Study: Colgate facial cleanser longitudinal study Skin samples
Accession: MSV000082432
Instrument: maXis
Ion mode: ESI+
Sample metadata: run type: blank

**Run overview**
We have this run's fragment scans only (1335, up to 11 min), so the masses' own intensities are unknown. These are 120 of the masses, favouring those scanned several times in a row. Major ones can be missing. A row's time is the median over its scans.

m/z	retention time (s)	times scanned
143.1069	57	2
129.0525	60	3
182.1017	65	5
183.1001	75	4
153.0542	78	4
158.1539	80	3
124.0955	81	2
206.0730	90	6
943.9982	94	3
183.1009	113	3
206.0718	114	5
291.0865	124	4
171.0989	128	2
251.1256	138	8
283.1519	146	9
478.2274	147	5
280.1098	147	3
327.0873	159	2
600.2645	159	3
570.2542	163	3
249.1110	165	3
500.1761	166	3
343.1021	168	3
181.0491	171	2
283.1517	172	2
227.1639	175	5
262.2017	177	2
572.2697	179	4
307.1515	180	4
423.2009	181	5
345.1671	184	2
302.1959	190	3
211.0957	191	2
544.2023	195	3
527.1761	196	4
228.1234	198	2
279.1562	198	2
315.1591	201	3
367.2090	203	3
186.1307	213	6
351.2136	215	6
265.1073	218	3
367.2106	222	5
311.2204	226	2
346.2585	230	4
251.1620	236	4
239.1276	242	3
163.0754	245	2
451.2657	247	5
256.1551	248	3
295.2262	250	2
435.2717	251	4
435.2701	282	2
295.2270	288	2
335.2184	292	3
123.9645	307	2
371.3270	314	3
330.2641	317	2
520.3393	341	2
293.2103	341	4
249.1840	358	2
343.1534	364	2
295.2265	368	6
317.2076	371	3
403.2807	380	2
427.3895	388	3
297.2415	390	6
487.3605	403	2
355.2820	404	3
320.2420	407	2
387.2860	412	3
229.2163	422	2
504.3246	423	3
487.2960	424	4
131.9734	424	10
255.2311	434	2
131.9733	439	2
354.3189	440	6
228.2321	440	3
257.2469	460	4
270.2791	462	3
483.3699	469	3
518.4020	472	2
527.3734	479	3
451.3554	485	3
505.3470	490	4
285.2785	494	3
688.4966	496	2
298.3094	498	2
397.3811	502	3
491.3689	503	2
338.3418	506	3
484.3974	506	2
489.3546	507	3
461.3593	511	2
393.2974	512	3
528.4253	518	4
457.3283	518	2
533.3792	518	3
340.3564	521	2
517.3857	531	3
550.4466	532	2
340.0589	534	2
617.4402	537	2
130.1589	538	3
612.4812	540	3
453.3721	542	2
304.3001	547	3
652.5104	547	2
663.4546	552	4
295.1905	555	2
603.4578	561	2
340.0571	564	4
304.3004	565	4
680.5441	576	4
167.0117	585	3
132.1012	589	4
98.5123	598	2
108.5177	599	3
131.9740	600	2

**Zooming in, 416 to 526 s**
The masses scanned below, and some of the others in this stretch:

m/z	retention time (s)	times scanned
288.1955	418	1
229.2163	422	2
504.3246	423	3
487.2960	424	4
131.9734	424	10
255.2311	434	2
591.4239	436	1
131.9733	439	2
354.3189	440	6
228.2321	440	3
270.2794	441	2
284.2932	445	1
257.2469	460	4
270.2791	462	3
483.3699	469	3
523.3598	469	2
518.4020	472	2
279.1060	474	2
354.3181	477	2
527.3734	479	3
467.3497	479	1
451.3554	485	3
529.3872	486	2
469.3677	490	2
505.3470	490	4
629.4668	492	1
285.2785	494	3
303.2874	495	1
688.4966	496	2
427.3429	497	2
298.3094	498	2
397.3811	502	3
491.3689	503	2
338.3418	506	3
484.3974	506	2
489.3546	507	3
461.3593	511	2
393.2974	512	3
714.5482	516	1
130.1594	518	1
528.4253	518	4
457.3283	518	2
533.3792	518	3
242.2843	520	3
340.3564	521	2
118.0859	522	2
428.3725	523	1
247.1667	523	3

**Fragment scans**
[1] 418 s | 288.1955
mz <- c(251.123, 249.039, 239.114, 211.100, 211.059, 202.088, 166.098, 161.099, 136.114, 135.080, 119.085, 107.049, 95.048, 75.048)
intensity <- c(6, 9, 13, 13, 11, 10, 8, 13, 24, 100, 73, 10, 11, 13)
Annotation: Best ion formula, uncertain: C18H26NO2+. (p = 0.78).
Peak formulas, by exact mass:
95.048 C6H7O+
107.049 C7H7O+
119.085 C9H11+
135.080 C9H11O+
Possible structures for C18H22O2 [M+NH4]+ (probability):
1-[4-(2-phenylpropan-2-yl)phenoxy]propan-2-ol, CC(O)COc1ccc(C(C)(C)c2ccccc2)cc1, p=0.17
none of these, p=0.83

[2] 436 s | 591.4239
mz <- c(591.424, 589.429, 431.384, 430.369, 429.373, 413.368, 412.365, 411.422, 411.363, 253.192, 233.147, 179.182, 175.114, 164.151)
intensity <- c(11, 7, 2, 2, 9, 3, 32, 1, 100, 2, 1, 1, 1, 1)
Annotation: Likely formula C35H58O7 ([M+H]+, ion C35H59O7+). (p = 0.95).
Peak formulas, by exact mass:
411.363 C29H47O+
429.373 C29H49O2+
591.424 C35H59O7+ (precursor)
Possible structures for C35H58O7 [M+H]+ (probability):
CCC(CCC(C)C1CCC2C3C(=O)C=C4CC(OC5OC(CO)C(O)C(O)C5O)CCC4(C)C3CCC12C)C(C)C, p=0.47
none of these, p=0.53

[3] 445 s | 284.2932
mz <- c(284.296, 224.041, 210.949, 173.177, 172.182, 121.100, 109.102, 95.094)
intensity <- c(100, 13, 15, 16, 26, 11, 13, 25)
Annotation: Best ion formula, uncertain: C18H38NO+. (p = 0.78).
Peak formulas, by exact mass:
109.102 C8H13+
121.100 C9H13+
284.296 C18H38NO+ (precursor)

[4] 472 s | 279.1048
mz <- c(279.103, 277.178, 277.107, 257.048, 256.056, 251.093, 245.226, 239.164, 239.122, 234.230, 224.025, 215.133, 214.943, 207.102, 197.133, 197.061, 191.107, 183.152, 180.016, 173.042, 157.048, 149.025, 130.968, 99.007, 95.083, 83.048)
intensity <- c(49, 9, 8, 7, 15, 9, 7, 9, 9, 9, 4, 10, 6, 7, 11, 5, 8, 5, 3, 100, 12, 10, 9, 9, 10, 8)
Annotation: Candidate ion formulas, none certain: C15H19O3S+, score 0.24.

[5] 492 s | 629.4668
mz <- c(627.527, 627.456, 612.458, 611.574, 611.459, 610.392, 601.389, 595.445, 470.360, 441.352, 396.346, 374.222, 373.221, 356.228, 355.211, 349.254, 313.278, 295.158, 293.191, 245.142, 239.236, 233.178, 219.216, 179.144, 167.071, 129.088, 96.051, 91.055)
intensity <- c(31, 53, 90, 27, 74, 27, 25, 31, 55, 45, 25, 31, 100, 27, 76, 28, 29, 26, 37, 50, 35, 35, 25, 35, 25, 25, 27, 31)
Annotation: Precursor loses H2O to 611.459. Small ions: 91.055 C7H7+.

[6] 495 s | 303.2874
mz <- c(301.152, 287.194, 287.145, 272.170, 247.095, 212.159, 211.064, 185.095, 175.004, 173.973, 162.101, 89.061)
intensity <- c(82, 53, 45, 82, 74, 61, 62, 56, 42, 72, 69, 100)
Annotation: Best ion formula, uncertain: C18H39O3+. This ion alone may not settle the call. Much of the strong signal is not assigned to this ion.

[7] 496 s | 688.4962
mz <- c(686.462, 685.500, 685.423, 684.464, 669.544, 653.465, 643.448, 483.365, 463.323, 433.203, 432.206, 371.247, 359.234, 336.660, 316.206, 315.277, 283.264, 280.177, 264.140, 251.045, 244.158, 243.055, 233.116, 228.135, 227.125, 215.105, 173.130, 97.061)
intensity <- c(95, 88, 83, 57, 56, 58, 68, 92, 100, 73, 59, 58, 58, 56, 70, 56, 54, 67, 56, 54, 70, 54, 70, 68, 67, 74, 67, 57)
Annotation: Ion formula C37H70NO10+; adduct and structure open. (p = 0.95). Class: Glycerolipids. A better scan would help confirm this.
Peak formulas, by exact mass:
215.105 C14H15O2+
233.116 C14H17O3+
280.177 C12H26NO6+
283.264 C18H35O2+
316.206 C23H26N+
359.234 C26H31O+
433.203 C20H33O10+
463.323 C24H47O8+
483.365 C28H51O6+
653.465 C37H65O9+ (loss of H2O + NH3)

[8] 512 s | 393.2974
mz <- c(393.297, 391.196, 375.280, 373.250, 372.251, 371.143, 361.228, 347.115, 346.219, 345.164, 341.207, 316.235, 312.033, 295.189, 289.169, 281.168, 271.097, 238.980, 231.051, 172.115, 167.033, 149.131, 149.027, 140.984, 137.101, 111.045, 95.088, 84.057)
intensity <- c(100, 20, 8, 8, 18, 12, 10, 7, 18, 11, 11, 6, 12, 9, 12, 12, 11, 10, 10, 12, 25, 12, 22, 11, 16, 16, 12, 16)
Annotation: Best ion formula, uncertain: C24H41O4+. A better scan would help confirm this. Much of the strong signal is not assigned to this ion.

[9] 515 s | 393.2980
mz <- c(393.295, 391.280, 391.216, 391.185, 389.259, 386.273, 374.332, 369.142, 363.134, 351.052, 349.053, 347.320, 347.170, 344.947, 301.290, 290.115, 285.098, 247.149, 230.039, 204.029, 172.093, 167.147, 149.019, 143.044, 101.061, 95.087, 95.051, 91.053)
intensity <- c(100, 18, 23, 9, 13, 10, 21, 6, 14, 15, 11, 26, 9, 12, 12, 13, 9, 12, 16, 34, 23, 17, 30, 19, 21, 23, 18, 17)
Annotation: Small ions: 143.044 C5H7N2O3+, 95.087 C7H11+.

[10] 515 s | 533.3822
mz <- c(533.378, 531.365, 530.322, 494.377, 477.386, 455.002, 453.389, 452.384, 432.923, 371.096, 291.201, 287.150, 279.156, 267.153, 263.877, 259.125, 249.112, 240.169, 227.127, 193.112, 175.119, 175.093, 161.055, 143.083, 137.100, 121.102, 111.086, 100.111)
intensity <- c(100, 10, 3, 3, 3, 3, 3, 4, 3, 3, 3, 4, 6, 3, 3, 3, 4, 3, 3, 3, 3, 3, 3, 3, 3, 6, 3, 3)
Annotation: Small ions: 121.102 C9H13+, 100.111 C6H14N+.

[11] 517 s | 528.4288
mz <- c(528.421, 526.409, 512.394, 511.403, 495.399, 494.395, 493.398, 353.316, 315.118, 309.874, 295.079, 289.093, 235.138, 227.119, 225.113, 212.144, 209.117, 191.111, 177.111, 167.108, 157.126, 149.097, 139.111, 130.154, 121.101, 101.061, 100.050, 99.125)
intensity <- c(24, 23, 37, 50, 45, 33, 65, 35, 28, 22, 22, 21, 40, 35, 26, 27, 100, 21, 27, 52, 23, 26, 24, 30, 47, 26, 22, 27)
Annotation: Precursor loses NH3 to 511.403. Small ions: 149.097 C10H13O+.

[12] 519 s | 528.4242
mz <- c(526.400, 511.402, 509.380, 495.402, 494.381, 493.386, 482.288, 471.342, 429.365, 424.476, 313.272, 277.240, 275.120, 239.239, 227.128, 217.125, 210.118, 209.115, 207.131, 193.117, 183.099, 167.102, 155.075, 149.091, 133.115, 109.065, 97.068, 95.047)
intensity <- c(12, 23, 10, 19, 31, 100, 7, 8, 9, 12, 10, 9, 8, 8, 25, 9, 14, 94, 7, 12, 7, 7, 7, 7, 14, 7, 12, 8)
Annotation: Precursor loses H2O + NH3 to 493.386. Candidate ion formulas, none certain: C30H58NO6+, score 0.58. Assuming C30H58NO6+: peaks explained: 511.402 C30H55O6+, 494.381 C29H52NO5+, 493.386 C30H53O5+, 313.272 C19H37O3+, 227.128 C12H19O4+, 209.115 C12H17O3+, 109.065 C7H9O+.

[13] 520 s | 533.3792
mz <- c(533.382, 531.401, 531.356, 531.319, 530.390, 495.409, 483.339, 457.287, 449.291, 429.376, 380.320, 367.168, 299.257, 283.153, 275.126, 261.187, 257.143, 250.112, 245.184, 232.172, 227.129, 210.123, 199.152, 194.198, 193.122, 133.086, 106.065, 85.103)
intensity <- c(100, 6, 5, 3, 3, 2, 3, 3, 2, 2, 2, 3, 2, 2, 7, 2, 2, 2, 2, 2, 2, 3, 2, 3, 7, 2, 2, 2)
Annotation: Small ions: 106.065 C7H8N+.

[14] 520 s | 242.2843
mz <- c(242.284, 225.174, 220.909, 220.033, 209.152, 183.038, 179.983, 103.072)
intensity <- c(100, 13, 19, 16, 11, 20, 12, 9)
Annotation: Best ion formula, uncertain: C16H36N+.

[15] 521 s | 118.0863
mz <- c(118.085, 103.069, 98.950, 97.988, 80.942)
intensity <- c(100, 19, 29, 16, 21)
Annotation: Best ion formula, uncertain: C5H12NO2+.

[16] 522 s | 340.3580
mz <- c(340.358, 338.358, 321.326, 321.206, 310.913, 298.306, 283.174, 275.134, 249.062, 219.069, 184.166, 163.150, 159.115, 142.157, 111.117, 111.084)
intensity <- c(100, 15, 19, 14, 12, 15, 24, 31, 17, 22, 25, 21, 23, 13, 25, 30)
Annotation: Best ion formula, uncertain: C22H46NO+. A better scan would help confirm this.

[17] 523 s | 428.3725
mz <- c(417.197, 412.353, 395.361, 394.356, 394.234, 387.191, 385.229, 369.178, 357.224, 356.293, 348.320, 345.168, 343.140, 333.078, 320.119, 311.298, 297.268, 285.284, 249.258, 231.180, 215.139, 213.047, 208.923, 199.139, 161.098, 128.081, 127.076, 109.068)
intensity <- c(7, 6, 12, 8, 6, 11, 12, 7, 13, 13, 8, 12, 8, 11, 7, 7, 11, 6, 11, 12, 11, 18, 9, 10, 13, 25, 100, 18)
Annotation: Ion formula C25H50NO4+; adduct and structure open.

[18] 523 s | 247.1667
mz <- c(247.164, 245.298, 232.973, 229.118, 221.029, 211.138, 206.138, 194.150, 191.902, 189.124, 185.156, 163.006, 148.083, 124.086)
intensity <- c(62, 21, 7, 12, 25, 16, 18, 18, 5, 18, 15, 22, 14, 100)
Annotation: Ion formula C12H19N6+; adduct and structure open. A better scan would help confirm this.

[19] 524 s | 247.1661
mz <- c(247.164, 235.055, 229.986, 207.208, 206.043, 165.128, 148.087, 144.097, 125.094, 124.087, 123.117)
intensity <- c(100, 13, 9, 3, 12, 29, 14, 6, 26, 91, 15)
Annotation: Ion formula C12H19N6+; adduct and structure open. A better scan would help confirm this. (p = 0.97).
Peak formulas, by exact mass:
124.087 C6H10N3+
148.087 C8H10N3+ (loss of C4H9N3)
247.164 C12H19N6+ (precursor)

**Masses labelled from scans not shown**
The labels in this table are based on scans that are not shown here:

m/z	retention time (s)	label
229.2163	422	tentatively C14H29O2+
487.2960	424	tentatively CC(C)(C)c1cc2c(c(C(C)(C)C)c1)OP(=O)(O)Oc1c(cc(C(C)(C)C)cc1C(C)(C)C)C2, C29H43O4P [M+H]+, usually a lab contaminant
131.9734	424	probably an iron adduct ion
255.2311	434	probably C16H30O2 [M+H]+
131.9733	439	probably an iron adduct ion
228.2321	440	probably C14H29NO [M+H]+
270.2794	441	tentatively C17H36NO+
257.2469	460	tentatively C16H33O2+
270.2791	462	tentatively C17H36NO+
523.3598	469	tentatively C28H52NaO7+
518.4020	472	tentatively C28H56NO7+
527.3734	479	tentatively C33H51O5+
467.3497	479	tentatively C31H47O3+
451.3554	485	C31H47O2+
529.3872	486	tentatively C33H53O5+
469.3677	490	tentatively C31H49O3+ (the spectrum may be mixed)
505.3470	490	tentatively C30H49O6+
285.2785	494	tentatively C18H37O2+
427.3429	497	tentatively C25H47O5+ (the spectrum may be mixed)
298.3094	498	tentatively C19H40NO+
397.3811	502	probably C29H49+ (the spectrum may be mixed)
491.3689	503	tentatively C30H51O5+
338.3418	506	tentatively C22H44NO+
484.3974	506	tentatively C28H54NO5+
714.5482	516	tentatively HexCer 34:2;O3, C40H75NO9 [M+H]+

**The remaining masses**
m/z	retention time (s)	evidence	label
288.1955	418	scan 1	tentatively C18H26NO2+
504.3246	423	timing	probably [M+NH4]+ of the molecule that gives 487.2960 (C29H43O4P), usually a lab contaminant
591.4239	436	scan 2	probably C35H58O7 [M+H]+
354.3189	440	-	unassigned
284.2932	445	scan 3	tentatively C18H38NO+
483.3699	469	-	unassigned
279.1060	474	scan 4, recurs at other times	unassigned (perhaps background, or a peak's tail)
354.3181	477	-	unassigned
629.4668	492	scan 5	unassigned
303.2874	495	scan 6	tentatively C18H39O3+ (the spectrum may be mixed)
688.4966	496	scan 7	probably C37H70NO10+
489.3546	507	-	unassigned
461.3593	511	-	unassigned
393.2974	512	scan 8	tentatively C24H41O4+ (the spectrum may be mixed)
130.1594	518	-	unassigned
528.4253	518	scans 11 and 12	unassigned
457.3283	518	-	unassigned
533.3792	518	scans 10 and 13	unassigned
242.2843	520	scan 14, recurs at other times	tentatively C16H36N+ (perhaps background, or a peak's tail)
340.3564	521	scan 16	tentatively C22H46NO+
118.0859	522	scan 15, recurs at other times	tentatively C5H12NO2+ (perhaps background, or a peak's tail)
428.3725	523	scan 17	probably C25H50NO4+
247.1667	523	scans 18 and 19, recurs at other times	probably C12H19N6+ (perhaps background, or a peak's tail)

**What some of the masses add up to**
- At 424 s, 2 masses probably come from one molecule, tentatively CC(C)(C)c1cc2c(c(C(C)(C)C)c1)OP(=O)(O)Oc1c(cc(C(C)(C)C)cc1C(C)(C)C)C2 (C29H43O4P), usually a lab contaminant: 487.2960 [M+H]+ and 504.3246 [M+NH4]+.